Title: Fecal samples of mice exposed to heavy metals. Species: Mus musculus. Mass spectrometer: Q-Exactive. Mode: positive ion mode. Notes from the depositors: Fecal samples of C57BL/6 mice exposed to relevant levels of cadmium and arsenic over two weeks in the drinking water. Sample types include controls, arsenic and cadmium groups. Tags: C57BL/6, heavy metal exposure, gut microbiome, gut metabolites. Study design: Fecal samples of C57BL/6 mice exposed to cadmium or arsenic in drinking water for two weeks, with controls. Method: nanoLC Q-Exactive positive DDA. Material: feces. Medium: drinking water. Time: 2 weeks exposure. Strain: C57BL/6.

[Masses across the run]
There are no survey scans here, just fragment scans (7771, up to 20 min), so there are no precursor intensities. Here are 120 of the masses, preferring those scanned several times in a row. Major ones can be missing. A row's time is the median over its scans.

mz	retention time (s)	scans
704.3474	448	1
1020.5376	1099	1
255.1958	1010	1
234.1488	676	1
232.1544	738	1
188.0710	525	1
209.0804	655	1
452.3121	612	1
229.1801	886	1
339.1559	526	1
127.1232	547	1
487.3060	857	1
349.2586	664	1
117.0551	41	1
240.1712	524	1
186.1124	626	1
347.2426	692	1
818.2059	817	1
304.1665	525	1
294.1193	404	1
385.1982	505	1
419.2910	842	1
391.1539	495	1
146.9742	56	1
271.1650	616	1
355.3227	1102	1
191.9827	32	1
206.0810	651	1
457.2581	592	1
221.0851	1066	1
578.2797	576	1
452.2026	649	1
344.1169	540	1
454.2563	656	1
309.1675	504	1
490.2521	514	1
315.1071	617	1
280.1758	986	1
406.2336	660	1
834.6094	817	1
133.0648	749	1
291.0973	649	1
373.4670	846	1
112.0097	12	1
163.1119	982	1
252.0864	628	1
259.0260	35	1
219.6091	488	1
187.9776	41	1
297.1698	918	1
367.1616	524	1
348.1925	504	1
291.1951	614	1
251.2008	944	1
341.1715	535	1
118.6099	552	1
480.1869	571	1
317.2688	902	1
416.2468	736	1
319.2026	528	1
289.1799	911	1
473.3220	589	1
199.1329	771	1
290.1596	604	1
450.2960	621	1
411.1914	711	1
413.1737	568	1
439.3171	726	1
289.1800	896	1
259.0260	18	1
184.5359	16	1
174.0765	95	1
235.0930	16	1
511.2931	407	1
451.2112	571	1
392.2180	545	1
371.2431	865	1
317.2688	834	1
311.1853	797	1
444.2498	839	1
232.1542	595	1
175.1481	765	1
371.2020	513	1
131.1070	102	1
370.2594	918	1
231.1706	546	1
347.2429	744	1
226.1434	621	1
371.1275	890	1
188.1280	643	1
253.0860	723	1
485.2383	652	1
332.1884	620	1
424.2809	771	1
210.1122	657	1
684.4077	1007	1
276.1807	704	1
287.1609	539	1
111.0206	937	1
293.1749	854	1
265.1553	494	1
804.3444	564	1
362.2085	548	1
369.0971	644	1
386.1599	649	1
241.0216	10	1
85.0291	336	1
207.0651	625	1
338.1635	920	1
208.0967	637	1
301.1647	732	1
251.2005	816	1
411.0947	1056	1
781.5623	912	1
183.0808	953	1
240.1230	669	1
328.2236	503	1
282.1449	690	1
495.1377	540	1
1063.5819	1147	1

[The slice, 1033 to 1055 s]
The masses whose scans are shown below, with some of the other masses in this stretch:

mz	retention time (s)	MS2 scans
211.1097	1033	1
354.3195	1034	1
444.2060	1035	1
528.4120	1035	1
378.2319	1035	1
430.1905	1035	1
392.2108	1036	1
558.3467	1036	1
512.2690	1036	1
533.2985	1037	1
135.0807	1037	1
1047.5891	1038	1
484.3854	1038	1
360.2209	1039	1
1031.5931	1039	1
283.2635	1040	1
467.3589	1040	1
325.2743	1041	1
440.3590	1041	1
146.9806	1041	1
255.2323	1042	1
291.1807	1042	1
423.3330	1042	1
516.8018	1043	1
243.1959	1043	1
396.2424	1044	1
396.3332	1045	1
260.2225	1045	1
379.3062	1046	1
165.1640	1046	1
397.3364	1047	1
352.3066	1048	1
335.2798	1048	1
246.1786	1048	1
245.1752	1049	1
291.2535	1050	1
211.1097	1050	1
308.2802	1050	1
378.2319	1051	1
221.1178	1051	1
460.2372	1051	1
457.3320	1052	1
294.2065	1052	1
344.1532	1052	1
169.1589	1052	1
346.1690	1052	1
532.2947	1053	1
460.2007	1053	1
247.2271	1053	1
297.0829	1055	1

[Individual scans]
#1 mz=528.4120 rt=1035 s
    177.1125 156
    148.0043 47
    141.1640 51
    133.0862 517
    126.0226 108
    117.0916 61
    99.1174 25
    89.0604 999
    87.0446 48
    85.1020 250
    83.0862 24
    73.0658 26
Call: [M+NH4]+ of C26H54O9; a weak lead is CCCCCCCCCCOCCOCCOCCOCCOCCOCCOCCOCCO or something close to it. (p = 0.69). Likely class: Organooxygen compounds.
Fragment ions:
- 85.1020 C6H13+
- 87.0446 C4H7O2+
- 89.0604 C4H9O2+
- 117.0916 C6H13O2+
- 133.0862 C6H13O3+
- 141.1640 C10H21+
- 177.1125 C8H17O4+

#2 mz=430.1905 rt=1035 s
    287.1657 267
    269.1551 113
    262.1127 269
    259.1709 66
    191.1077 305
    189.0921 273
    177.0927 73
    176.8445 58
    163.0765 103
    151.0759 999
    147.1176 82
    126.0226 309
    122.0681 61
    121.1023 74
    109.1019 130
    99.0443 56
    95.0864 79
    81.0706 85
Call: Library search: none. Candidate ion formulas, none certain: C20H32NO7S+ 0.36. Small ions: 147.1176 C11H15+, 121.1023 C9H13+, 109.1019 C8H13+, 95.0864 C7H11+, 81.0706 C6H9+.

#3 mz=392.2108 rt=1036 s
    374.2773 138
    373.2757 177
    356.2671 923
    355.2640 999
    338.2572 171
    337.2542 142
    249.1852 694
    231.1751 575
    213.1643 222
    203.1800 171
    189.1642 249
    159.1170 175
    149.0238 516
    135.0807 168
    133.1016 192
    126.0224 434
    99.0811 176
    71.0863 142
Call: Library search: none. No formula scored well. Small ions: 159.1170 C12H15+, 133.1016 C10H13+, 99.0811 C6H11O+, 71.0863 C5H11+.

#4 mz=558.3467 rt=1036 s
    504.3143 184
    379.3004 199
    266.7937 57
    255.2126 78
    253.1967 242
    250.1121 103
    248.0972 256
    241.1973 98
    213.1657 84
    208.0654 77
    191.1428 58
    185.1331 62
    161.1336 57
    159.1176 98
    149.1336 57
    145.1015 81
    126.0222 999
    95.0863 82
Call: [M+H]+ of C29H51NO7S; a weak lead is CC(CCCC(C)C1CCC2C3C(O)CC4CC(O)CC(O)C4(C)C3CCC12C)C(=O)NCCS(=O)(=O)O or something close to it. (p = 0.51). Likely class: Steroids and steroid derivatives.
Fragment ions:
- 95.0863 C7H11+
- 126.0222 C2H8NO3S+
- 145.1015 C11H13+
- 149.1336 C11H17+
- 159.1176 C12H15+
- 161.1336 C12H17+
- 185.1331 C14H17+
- 191.1428 C13H19O+
- 208.0654 C7H14NO4S+
- 213.1657 C16H21+
- 241.1973 C18H25+
- 248.0972 C10H18NO4S+
- 250.1121 C10H20NO4S+
- 253.1967 C19H25+
- 255.2126 C19H27+
- 379.3004 C27H39O+
- 504.3143 C29H46NO4S+ (loss of 3 H2O)
Possible structures for C29H51NO7S [M+H]+ (probability):
- CC(CCCC(C)C1CCC2C3C(O)CC4CC(O)CC(O)C4(C)C3CCC12C)C(=O)NCCS(=O)(=O)O, p=11%
- CC(CCCC(C)C1CCC2C3C(O)CC4CC(O)CCC4(C)C3CC(O)C12C)C(=O)NCCS(=O)(=O)O, p=9%
- CC(CCCC(C)C1C(O)CC2C3C(O)CC4CC(O)CCC4(C)C3CCC21C)C(=O)NCCS(=O)(=O)O (in silico), p=5%
- other, p=75%

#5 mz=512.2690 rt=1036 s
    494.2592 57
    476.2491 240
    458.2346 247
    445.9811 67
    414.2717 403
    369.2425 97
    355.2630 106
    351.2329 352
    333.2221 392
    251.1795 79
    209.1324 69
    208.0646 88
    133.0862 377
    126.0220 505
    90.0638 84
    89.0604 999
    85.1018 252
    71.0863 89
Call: Ion formula probably C26H42NO7S+. (p = 0.79). Likely class: Steroids and steroid derivatives.
Fragment ions:
- 71.0863 C5H11+
- 85.1018 C6H13+
- 126.0220 C2H8NO3S+
- 208.0646 C7H14NO4S+
- 209.1324 C16H17+
- 251.1795 C19H23+
- 333.2221 C24H29O+
- 351.2329 C24H31O2+
- 355.2630 C24H35O2+
- 369.2425 C24H33O3+
- 458.2346 C23H38O7S+•
- 476.2491 C26H38NO5S+ (loss of 2 H2O)
- 494.2592 C26H40NO6S+ (loss of H2O)

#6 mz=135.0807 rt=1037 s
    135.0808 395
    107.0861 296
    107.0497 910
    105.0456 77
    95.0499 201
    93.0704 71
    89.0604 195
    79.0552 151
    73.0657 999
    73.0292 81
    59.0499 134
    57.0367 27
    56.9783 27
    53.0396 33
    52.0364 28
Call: The ion is C9H11O+. (p = 1.00).
Fragment ions:
- 59.0499 C3H7O+ (loss of C6H4)
- 79.0552 C6H7+ (loss of C3H4O)
- 93.0704 C7H9+ (loss of C2H2O)
- 95.0499 C6H7O+ (loss of C3H4)
- 107.0497 C7H7O+ (loss of C2H4)
- 107.0861 C8H11+ (loss of CO)
- 135.0808 C9H11O+ precursor

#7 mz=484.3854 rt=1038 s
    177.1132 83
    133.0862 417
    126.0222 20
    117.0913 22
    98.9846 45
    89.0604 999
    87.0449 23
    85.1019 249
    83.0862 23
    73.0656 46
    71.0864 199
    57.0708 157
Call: [M+NH4]+ of C24H50O8; a weak lead is CCCCCCCCCCOCCOCCOCCOCCOCCOCCOCCO or something close to it. (p = 0.66). Likely class: Organooxygen compounds.
Fragment ions:
- 57.0708 C4H9+
- 71.0864 C5H11+
- 73.0656 C4H9O+
- 85.1019 C6H13+
- 89.0604 C4H9O2+
- 133.0862 C6H13O3+
- 177.1132 C8H17O4+

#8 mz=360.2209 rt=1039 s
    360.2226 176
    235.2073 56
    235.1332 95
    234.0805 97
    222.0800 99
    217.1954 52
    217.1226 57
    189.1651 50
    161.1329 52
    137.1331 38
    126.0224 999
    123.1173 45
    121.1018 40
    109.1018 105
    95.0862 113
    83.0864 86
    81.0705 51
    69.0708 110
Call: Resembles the [M+H]+ spectrum of FA 18:2 amide of taurine (m/z 388.2516); the precursor differs by -C2H4. Likely C18H33NO4S, observed as [M+H]+. Treat the relationship as a lead only.
Fragment ions:
- 69.0708 C5H9+
- 81.0705 C6H9+
- 83.0864 C6H11+
- 95.0862 C7H11+
- 109.1018 C8H13+
- 121.1018 C9H13+
- 123.1173 C9H15+
- 126.0224 C2H8NO3S+
- 137.1331 C10H17+
- 161.1329 C12H17+
- 189.1651 C14H21+
- 217.1954 C16H25+
- 235.2073 C16H27O+
- 360.2226 C18H34NO4S+ precursor

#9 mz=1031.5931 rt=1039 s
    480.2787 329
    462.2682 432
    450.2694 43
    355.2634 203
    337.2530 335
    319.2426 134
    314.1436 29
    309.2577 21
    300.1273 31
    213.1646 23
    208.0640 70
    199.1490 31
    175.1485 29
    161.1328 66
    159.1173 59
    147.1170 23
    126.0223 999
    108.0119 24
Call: The ion is C52H91N2O14S2+. (p = 1.00). Likely class: Steroids and steroid derivatives.
Fragment ions:
- 126.0223 C2H8NO3S+
- 159.1173 C12H15+
- 161.1328 C12H17+
- 208.0640 C7H14NO4S+
- 355.2634 C24H35O2+

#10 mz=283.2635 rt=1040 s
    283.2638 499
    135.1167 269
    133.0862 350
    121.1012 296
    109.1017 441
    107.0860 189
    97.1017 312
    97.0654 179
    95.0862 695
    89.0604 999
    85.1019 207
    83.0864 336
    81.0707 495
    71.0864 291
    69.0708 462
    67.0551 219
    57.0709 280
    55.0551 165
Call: C18H35O2+; most likely C18H34O2 as [M+H]+. No structure assigned. (p = 0.82).
Fragment ions:
- 55.0551 C4H7+
- 57.0709 C4H9+
- 67.0551 C5H7+
- 69.0708 C5H9+
- 71.0864 C5H11+
- 81.0707 C6H9+
- 83.0864 C6H11+
- 85.1019 C6H13+
- 95.0862 C7H11+
- 97.0654 C6H9O+
- 97.1017 C7H13+
- 107.0860 C8H11+
- 109.1017 C8H13+
- 121.1012 C9H13+
- 135.1167 C10H15+
- 283.2638 C18H35O2+ precursor

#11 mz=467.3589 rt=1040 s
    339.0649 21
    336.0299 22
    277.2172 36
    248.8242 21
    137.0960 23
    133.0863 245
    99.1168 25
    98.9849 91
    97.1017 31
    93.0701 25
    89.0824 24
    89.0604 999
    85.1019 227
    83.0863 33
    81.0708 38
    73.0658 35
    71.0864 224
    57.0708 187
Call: Appears at about the same time as scan 7, and together they fit one molecule, C24H50O8, as [M+NH4]+ there and [M+H]+ here. That would make the ion C24H51O8+.
Fragment ions:
- 57.0708 C4H9+
- 71.0864 C5H11+
- 85.1019 C6H13+
- 89.0604 C4H9O2+
- 133.0863 C6H13O3+
Possible structures for C24H50O8 [M+H]+ (probability):
- CCCCCCCCCCOCCOCCOCCOCCOCCOCCOCCO, p=55%
- other, p=45%

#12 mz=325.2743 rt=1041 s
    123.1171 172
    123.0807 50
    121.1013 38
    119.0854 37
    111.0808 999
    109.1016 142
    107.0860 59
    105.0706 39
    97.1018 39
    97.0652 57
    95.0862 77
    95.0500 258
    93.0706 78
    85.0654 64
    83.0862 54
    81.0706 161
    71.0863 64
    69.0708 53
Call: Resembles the [M+H]+ spectrum of FA 20:2 (m/z 309.2788); the precursor differs by +O. Likely C20H36O3, observed as [M+H]+. The formula is firmer than the structure.
Fragment ions:
- 81.0706 C6H9+
- 83.0862 C6H11+
- 85.0654 C5H9O+
- 93.0706 C7H9+
- 95.0500 C6H7O+
- 95.0862 C7H11+
- 97.0652 C6H9O+
- 97.1018 C7H13+
- 105.0706 C8H9+
- 107.0860 C8H11+
- 109.1016 C8H13+
- 111.0808 C7H11O+
- 119.0854 C9H11+
- 121.1013 C9H13+
- 123.0807 C8H11O+
- 123.1171 C9H15+

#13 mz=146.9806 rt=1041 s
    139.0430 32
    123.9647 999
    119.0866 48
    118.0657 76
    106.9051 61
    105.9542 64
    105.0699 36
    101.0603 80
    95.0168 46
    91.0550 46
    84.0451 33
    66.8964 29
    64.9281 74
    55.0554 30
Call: Likely inorganic or metal-containing ion. (p = 0.80)

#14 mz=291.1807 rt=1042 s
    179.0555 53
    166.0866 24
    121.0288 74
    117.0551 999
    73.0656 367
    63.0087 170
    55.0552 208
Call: C14H27O6+; most likely C14H26O6 as [M+H]+. No structure assigned. (p = 0.96).
Fragment ions:
- 55.0552 C4H7+
- 63.0087 CH3O3+
- 73.0656 C4H9O+
- 117.0551 C5H9O3+
- 121.0288 C7H5O2+
- 179.0555 C6H11O6+
Possible structures for C14H26O6 [M+H]+ (probability):
- CC(OC(=O)OC(C)(C)C)C(C)OC(=O)OC(C)(C)C, p=8%
- CC(C)COC(=O)OC(C)C(C)OC(=O)OCC(C)C, p=4%
- butan-2-yl 3-butan-2-yloxycarbonyloxybutan-2-yl carbonate, CCC(C)OC(=O)OC(C)C(C)OC(=O)OC(C)CC, p=4%
- other, p=84%

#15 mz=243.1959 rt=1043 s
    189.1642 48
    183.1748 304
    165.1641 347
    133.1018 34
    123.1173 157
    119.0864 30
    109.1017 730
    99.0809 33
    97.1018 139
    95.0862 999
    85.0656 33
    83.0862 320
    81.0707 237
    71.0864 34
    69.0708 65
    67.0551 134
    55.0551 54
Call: The ion is C14H27O3+. (p = 1.00).
Fragment ions:
- 55.0551 C4H7+
- 67.0551 C5H7+
- 69.0708 C5H9+
- 81.0707 C6H9+
- 83.0862 C6H11+
- 95.0862 C7H11+
- 97.1018 C7H13+
- 109.1017 C8H13+
- 123.1173 C9H15+
- 165.1641 C12H21+ (loss of C2H6O3)
- 183.1748 C12H23O+ (loss of C2H4O2)
- 189.1642 C14H21+ (loss of 3 H2O)
Possible structures for C14H26O3 [M+H]+ (probability):
- [(Z)-12-hydroxydodec-9-enyl] acetate, CC(=O)OCCCCCCCCC=CCCO, p=15%
- other, p=85%

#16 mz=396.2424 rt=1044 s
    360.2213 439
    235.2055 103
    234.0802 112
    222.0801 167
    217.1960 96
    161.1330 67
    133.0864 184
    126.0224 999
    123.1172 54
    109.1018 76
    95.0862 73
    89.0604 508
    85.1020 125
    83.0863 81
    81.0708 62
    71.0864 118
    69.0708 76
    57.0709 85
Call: C18H38NO6S+; most likely C18H37NO6S as [M+H]+. No structure assigned. (p = 0.79). Likely class: Fatty Acyls.
Fragment ions:
- 57.0709 C4H9+
- 69.0708 C5H9+
- 71.0864 C5H11+
- 81.0708 C6H9+
- 83.0863 C6H11+
- 85.1020 C6H13+
- 89.0604 C4H9O2+
- 95.0862 C7H11+
- 109.1018 C8H13+
- 123.1172 C9H15+
- 126.0224 C2H8NO3S+
- 133.0864 C6H13O3+
- 161.1330 C12H17+
- 217.1960 C16H25+
- 222.0801 C8H16NO4S+
- 235.2055 C16H27O+
- 360.2213 C18H34NO4S+ (loss of 2 H2O)
Possible structures for C18H37NO6S [M+H]+ (probability):
- O=C(CCCCCCCCC(O)CCCCCCO)NCCS(=O)(=O)O (in silico), p=13%
- CCCCCCCCCC(O)(CO)CCC(C)C(=O)NCCS(=O)(=O)O (in silico), p=3%
- other, p=84%

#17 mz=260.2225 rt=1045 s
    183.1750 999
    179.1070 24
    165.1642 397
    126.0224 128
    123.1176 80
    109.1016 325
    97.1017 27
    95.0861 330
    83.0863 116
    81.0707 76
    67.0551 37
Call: C14H30NO3+; most likely C14H26O3 as [M+NH4]+. No structure assigned. (p = 0.88).
Fragment ions:
- 81.0707 C6H9+
- 83.0863 C6H11+
- 95.0861 C7H11+
- 109.1016 C8H13+
- 123.1176 C9H15+
- 165.1642 C12H21+
- 183.1750 C12H23O+ (loss of C2H7NO2)

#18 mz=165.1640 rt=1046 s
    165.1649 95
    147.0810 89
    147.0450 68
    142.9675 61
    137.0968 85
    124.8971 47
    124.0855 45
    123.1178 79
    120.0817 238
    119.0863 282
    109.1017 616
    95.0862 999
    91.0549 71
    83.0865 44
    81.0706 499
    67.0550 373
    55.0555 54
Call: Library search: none. Candidate ion formulas, none certain: C12H21+ 0.90. Under C12H21+: assigned product ions: 123.1178 C9H15+, 109.1017 C8H13+, 95.0862 C7H11+, 83.0865 C6H11+, 81.0706 C6H9+, 67.0550 C5H7+. Neutral losses: C4H8 to 109.1017.

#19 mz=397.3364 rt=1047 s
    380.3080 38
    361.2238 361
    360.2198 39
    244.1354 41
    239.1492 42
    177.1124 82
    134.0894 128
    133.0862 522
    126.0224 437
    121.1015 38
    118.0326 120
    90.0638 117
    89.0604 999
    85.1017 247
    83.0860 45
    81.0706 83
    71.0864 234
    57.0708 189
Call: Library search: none. No formula scored well. Small ions: 89.0604 C4H9O2+, 85.1017 C6H13+, 81.0706 C6H9+, 71.0864 C5H11+, 57.0708 C4H9+.

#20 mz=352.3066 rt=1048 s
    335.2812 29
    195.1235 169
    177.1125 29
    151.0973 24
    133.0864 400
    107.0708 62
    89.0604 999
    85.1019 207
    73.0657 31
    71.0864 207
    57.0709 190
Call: C18H42NO5+; most likely C18H38O5 as [M+NH4]+. No structure assigned. (p = 0.95). Likely class: Organooxygen compounds.
Fragment ions:
- 57.0709 C4H9+
- 71.0864 C5H11+
- 85.1019 C6H13+
- 107.0708 C4H11O3+
- 195.1235 C8H19O5+
Possible structures for C18H38O5 [M+NH4]+ (probability):
- 2-[2-[2-(2-decoxyethoxy)ethoxy]ethoxy]ethanol, CCCCCCCCCCOCCOCCOCCOCCO, p=32%
- 2-[2-[2-[2-(8-methylnonoxy)ethoxy]ethoxy]ethoxy]ethanol, CC(C)CCCCCCCOCCOCCOCCOCCO, p=5%
- other, p=63%

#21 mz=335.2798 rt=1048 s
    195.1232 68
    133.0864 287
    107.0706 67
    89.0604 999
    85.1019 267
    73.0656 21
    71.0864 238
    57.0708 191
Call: Comes out with scan 20, and the two masses fit one molecule, C18H38O5, as [M+NH4]+ there and [M+H]+ here. [M+H]+ of C18H38O5; a weak lead is 2-[2-[2-(2-decoxyethoxy)ethoxy]ethoxy]ethanol, CCCCCCCCCCOCCOCCOCCOCCO or something close to it. (p = 0.70). Likely class: Organooxygen compounds.
Fragment ions:
- 57.0708 C4H9+
- 71.0864 C5H11+
- 85.1019 C6H13+
- 107.0706 C4H11O3+
- 195.1232 C8H19O5+

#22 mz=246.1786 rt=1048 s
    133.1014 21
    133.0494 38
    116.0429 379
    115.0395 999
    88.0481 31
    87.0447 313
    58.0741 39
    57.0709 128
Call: Ion formula probably C13H25O4+. What was isolated is the M+1 isotope of that ion. (p = 0.59)

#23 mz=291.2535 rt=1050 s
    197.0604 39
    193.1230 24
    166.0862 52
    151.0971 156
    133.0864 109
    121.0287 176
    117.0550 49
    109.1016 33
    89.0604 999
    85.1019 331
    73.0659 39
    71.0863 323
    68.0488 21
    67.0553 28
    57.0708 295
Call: C16H35O4+; most likely C16H34O4 as [M+H]+. No structure assigned. (p = 0.95). Likely class: Organooxygen compounds.
Fragment ions:
- 57.0708 C4H9+
- 71.0863 C5H11+
- 85.1019 C6H13+
- 117.0550 C5H9O3+
- 151.0971 C6H15O4+
Possible structures for C16H34O4 [M+H]+ (probability):
- 2-[2-(2-decoxyethoxy)ethoxy]ethanol, CCCCCCCCCCOCCOCCOCCO, p=52%
- 2-[2-(2-decan-2-yloxyethoxy)ethoxy]ethanol, CCCCCCCCC(C)OCCOCCOCCO, p=4%
- other, p=44%

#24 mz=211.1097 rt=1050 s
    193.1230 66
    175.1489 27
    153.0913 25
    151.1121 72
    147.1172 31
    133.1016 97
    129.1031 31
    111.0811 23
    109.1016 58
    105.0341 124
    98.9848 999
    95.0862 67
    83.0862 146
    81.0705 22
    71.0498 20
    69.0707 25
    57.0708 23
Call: [M+H]+ of C8H19O4P; a weak lead is Di-n-butyl phosphate, CCCCOP(=O)(O)OCCCC or something close to it. (p = 0.52). Likely class: Organic phosphoric acids and derivatives.
Fragment ions:
- 83.0862 C6H11+
- 95.0862 C7H11+
- 98.9848 H4O4P+
- 109.1016 C8H13+
Possible structures for C8H19O4P [M+H]+ (probability):
- Di-n-butyl phosphate, CCCCOP(=O)(O)OCCCC, p=37%
- other, p=63%

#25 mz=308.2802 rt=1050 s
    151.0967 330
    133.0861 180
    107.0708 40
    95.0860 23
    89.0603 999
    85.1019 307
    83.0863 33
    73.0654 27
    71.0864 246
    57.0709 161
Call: Appears at about the same time as scan 23, and together they fit one molecule, C16H34O4, as [M+H]+ there and [M+NH4]+ here. That would make the ion C16H38NO4+.
Fragment ions:
- 57.0709 C4H9+
- 71.0864 C5H11+
- 85.1019 C6H13+
- 107.0708 C4H11O3+
- 151.0967 C6H15O4+
Possible structures for C16H34O4 [M+NH4]+ (probability):
- 2-[2-(2-decoxyethoxy)ethoxy]ethanol, CCCCCCCCCCOCCOCCOCCO, p=49%
- 2-[2-[2-(8-methylnonoxy)ethoxy]ethoxy]ethanol, CC(C)CCCCCCCOCCOCCOCCO, p=14%
- 2-[2-[2-(3-methylnonoxy)ethoxy]ethoxy]ethanol, CCCCCCC(C)CCOCCOCCOCCO, p=6%
- 2-[2-[2-(7-methylnonoxy)ethoxy]ethoxy]ethanol, CCC(C)CCCCCCOCCOCCOCCO, p=4%
- other, p=27%

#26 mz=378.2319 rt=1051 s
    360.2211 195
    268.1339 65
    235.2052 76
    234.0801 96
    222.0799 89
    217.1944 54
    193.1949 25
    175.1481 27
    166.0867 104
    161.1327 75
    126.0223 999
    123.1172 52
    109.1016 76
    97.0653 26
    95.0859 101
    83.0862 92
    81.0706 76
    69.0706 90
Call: Ion formula probably C18H36NO5S+. (p = 0.58).
Fragment ions:
- 69.0706 C5H9+
- 81.0706 C6H9+
- 83.0862 C6H11+
- 95.0859 C7H11+
- 109.1016 C8H13+
- 123.1172 C9H15+
- 126.0223 C2H8NO3S+
- 161.1327 C12H17+
- 166.0867 C9H12NO2+
- 222.0799 C8H16NO4S+
- 234.0801 C9H16NO4S+
- 235.2052 C16H27O+
- 360.2211 C18H34NO4S+ (loss of H2O)

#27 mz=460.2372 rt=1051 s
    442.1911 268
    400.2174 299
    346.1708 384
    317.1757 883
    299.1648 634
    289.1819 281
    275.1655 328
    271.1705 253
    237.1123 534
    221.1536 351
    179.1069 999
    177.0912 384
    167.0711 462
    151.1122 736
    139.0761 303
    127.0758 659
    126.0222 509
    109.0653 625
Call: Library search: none. Candidate ion formulas, none certain: C22H38NO7S+ 0.36. Neutral losses: C2H4O2 to 400.2174.

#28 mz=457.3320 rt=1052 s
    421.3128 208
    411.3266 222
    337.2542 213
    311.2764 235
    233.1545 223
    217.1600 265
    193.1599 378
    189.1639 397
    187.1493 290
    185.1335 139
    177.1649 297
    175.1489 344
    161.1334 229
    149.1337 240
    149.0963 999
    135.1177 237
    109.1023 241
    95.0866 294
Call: The ion is C29H45O4+. (p = 1.00).
Fragment ions:
- 95.0866 C7H11+
- 109.1023 C8H13+
- 135.1177 C10H15+
- 149.0963 C10H13O+
- 149.1337 C11H17+
- 161.1334 C12H17+
- 175.1489 C13H19+
- 177.1649 C13H21+
- 185.1335 C14H17+
- 187.1493 C14H19+
- 189.1639 C14H21+
- 193.1599 C13H21O+
- 217.1600 C15H21O+
- 233.1545 C15H21O2+
- 311.2764 C23H35+
- 337.2542 C24H33O+
- 411.3266 C28H43O2+ (loss of CH2O2)
- 421.3128 C29H41O2+ (loss of 2 H2O)

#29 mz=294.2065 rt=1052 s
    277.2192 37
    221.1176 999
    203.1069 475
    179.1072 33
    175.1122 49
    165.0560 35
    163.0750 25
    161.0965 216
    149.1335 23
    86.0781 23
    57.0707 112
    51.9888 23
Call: The ion is C17H28NO3+. (p = 1.00). Likely class: Benzene and substituted derivatives.
Fragment ions:
- 57.0707 C4H9+
- 161.0965 C11H13O+
- 175.1122 C12H15O+
- 221.1176 C13H17O3+ (loss of C4H11N)

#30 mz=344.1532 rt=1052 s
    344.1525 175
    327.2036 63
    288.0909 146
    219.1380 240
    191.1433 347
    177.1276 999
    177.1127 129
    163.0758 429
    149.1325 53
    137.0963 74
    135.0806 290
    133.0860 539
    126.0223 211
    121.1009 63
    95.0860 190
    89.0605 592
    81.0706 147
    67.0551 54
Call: Ion formula probably C16H26NO5S+. Another ion of the same compound would help confirm this. (p = 0.72).
Fragment ions:
- 67.0551 C5H7+
- 81.0706 C6H9+
- 89.0605 C4H9O2+
- 95.0860 C7H11+
- 121.1009 C9H13+
- 126.0223 C2H8NO3S+
- 133.0860 C6H13O3+
- 135.0806 C9H11O+
- 137.0963 C9H13O+
- 149.1325 C11H17+
- 163.0758 C10H11O2+
- 177.1127 C8H17O4+
- 177.1276 C12H17O+
- 191.1433 C13H19O+
- 219.1380 C14H19O2+
- 288.0909 C12H18NO5S+ (loss of C4H8)
- 344.1525 C16H26NO5S+ precursor

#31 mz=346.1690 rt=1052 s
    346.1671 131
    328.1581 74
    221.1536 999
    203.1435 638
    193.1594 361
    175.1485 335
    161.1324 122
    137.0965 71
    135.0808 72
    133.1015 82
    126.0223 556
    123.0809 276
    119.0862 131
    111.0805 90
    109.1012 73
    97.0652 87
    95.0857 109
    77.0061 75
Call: The ion is C16H28NO5S+. (p = 0.91).
Fragment ions:
- 77.0061 C2H5OS+
- 95.0857 C7H11+
- 97.0652 C6H9O+
- 109.1012 C8H13+
- 111.0805 C7H11O+
- 119.0862 C9H11+
- 123.0809 C8H11O+
- 126.0223 C2H8NO3S+
- 133.1015 C10H13+
- 135.0808 C9H11O+
- 137.0965 C9H13O+
- 161.1324 C12H17+
- 175.1485 C13H19+
- 193.1594 C13H21O+
- 203.1435 C14H19O+
- 221.1536 C14H21O2+
- 328.1581 C16H26NO4S+ (loss of H2O)
- 346.1671 C16H28NO5S+ precursor

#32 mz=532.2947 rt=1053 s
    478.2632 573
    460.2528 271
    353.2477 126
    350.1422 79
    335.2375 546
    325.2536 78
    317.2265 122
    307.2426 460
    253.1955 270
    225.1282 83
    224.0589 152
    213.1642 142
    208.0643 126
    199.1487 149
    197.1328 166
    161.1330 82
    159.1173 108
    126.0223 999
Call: C26H46NO8S+; most likely C26H45NO8S as [M+H]+. No structure assigned. (p = 0.89). Likely class: Steroids and steroid derivatives.
Fragment ions:
- 126.0223 C2H8NO3S+
- 159.1173 C12H15+
- 161.1330 C12H17+
- 197.1328 C15H17+
- 199.1487 C15H19+
- 208.0643 C7H14NO4S+
- 213.1642 C16H21+
- 224.0589 C7H14NO5S+
- 225.1282 C16H17O+
- 253.1955 C19H25+
- 307.2426 C23H31+
- 317.2265 C24H29+
- 325.2536 C23H33O+
- 335.2375 C24H31O+
- 353.2477 C24H33O2+
- 460.2528 C26H38NO4S+
- 478.2632 C26H40NO5S+ (loss of 3 H2O)
Possible structures for C26H45NO8S [M+H]+ (probability):
- CC(CC(O)C(=O)NCCS(=O)(=O)O)C1CCC2C3C(O)CC4CC(O)CCC4(C)C3CC(O)C12C, p=45%
- CC(CC(O)C(=O)NCCS(=O)(=O)O)C1CC(O)C2C3C(O)CC4CC(O)CCC4(C)C3CCC12C, p=7%
- other, p=48%

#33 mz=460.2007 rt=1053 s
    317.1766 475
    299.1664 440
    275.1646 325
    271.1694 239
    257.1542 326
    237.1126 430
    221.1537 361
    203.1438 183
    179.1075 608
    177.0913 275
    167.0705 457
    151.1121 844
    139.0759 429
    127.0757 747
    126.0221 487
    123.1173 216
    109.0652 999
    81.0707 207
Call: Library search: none. Candidate ion formulas, none certain: C21H34NO8S+ 0.86. Under C21H34NO8S+: peaks explained: 317.1766 C19H25O4+, 299.1664 C19H23O3+, 275.1646 C17H23O3+, 271.1694 C18H23O2+, 257.1542 C17H21O2+, 237.1126 C13H17O4+, 221.1537 C14H21O2+, 203.1438 C14H19O+, 179.1075 C11H15O2+, 177.0913 C11H13O2+, 167.0705 C9H11O3+, 151.1121 C10H15O+, 139.0759 C8H11O2+, 127.0757 C7H11O2+, 126.0221 C2H8NO3S+, 123.1173 C9H15+, 109.0652 C7H9O+, 81.0707 C6H9+.

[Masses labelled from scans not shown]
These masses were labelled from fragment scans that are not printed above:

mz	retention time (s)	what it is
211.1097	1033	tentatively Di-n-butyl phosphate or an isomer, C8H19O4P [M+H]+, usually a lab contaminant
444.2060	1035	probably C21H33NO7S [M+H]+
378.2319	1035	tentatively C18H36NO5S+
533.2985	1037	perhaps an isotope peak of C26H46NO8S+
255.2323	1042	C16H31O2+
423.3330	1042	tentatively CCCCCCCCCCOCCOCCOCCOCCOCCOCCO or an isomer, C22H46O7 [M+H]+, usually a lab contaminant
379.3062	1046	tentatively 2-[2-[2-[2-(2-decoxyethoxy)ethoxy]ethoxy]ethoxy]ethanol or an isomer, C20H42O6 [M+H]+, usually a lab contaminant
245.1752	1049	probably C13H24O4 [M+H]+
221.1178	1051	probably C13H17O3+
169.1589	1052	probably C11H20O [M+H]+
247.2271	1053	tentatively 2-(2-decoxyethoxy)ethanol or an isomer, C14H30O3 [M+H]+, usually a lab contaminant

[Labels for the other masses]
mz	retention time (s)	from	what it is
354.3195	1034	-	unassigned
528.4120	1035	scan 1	tentatively CCCCCCCCCCOCCOCCOCCOCCOCCOCCOCCOCCO or an isomer, C26H54O9 [M+NH4]+, usually a lab contaminant
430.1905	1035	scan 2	unassigned
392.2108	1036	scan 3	unassigned
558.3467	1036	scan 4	tentatively CC(CCCC(C)C1CCC2C3C(O)CC4CC(O)CC(O)C4(C)C3CCC12C)C(=O)NCCS(=O)(=O)O or an isomer, C29H51NO7S [M+H]+
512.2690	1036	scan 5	tentatively C26H42NO7S+
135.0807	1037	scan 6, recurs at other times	C9H11O+ (perhaps background, or a peak's tail)
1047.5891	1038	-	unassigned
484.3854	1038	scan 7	tentatively CCCCCCCCCCOCCOCCOCCOCCOCCOCCOCCO or an isomer, C24H50O8 [M+NH4]+, usually a lab contaminant
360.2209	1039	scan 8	probably C18H33NO4S [M+H]+
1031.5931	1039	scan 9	C52H91N2O14S2+
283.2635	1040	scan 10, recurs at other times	probably C18H34O2 [M+H]+ (perhaps background, or a peak's tail)
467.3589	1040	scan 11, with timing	probably [M+H]+ of the molecule that gives 484.3854 (tentatively CCCCCCCCCCOCCOCCOCCOCCOCCOCCOCCO or an isomer), usually a lab contaminant
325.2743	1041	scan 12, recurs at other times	probably C20H36O3 [M+H]+ (perhaps background, or a peak's tail)
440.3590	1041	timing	probably [M+NH4]+ of the molecule that gives 423.3330 (tentatively CCCCCCCCCCOCCOCCOCCOCCOCCOCCO or an isomer), usually a lab contaminant
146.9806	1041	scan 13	probably an inorganic or metal-containing ion
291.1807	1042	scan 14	probably C14H26O6 [M+H]+
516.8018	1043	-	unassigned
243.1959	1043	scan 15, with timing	probably [M+H]+ of the molecule that gives 260.2225 (C14H26O3)
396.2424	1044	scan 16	probably C18H37NO6S [M+H]+
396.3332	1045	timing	probably [M+NH4]+ of the molecule that gives 379.3062 (C20H42O6), usually a lab contaminant
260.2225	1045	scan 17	probably C14H26O3 [M+NH4]+
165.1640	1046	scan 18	unassigned
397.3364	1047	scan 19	unassigned
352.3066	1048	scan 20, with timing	probably [M+NH4]+ of the molecule that gives 335.2798 (C18H38O5), usually a lab contaminant
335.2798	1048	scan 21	tentatively 2-[2-[2-(2-decoxyethoxy)ethoxy]ethoxy]ethanol or an isomer, C18H38O5 [M+H]+, usually a lab contaminant
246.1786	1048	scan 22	perhaps an isotope peak of C13H25O4+
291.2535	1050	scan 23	probably C16H34O4 [M+H]+
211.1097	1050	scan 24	tentatively Di-n-butyl phosphate or an isomer, C8H19O4P [M+H]+, usually a lab contaminant
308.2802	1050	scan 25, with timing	probably [M+NH4]+ of the molecule that gives 291.2535 (C16H34O4)
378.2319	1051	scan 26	tentatively C18H36NO5S+
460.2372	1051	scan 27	unassigned
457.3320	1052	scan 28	C29H45O4+
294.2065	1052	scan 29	C17H28NO3+
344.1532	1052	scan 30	tentatively C16H26NO5S+
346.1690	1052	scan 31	C16H28NO5S+
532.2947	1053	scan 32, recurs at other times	probably C26H45NO8S [M+H]+ (perhaps background, or a peak's tail)
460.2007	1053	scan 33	unassigned
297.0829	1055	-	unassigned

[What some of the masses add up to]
- At 1038 s, 2 masses probably come from one molecule, tentatively CCCCCCCCCCOCCOCCOCCOCCOCCOCCOCCO or an isomer (C24H50O8), usually a lab contaminant: 484.3854 [M+NH4]+ and 467.3589 [M+H]+.
- At 1042 s, 2 masses probably come from one molecule, tentatively CCCCCCCCCCOCCOCCOCCOCCOCCOCCO or an isomer (C22H46O7), usually a lab contaminant: 423.3330 [M+H]+ and 440.3590 [M+NH4]+.
- At 1045 s, 2 masses probably come from one molecule, C14H26O3: 260.2225 [M+NH4]+ and 243.1959 [M+H]+.
- At 1046 s, 2 masses probably come from one molecule, tentatively 2-[2-[2-[2-(2-decoxyethoxy)ethoxy]ethoxy]ethoxy]ethanol or an isomer (C20H42O6), usually a lab contaminant: 379.3062 [M+H]+ and 396.3332 [M+NH4]+.
- At 1048 s, 2 masses probably come from one molecule, tentatively 2-[2-[2-(2-decoxyethoxy)ethoxy]ethoxy]ethanol or an isomer (C18H38O5), usually a lab contaminant: 335.2798 [M+H]+ and 352.3066 [M+NH4]+.
- At 1050 s, 2 masses probably come from one molecule, C16H34O4: 291.2535 [M+H]+ and 308.2802 [M+NH4]+.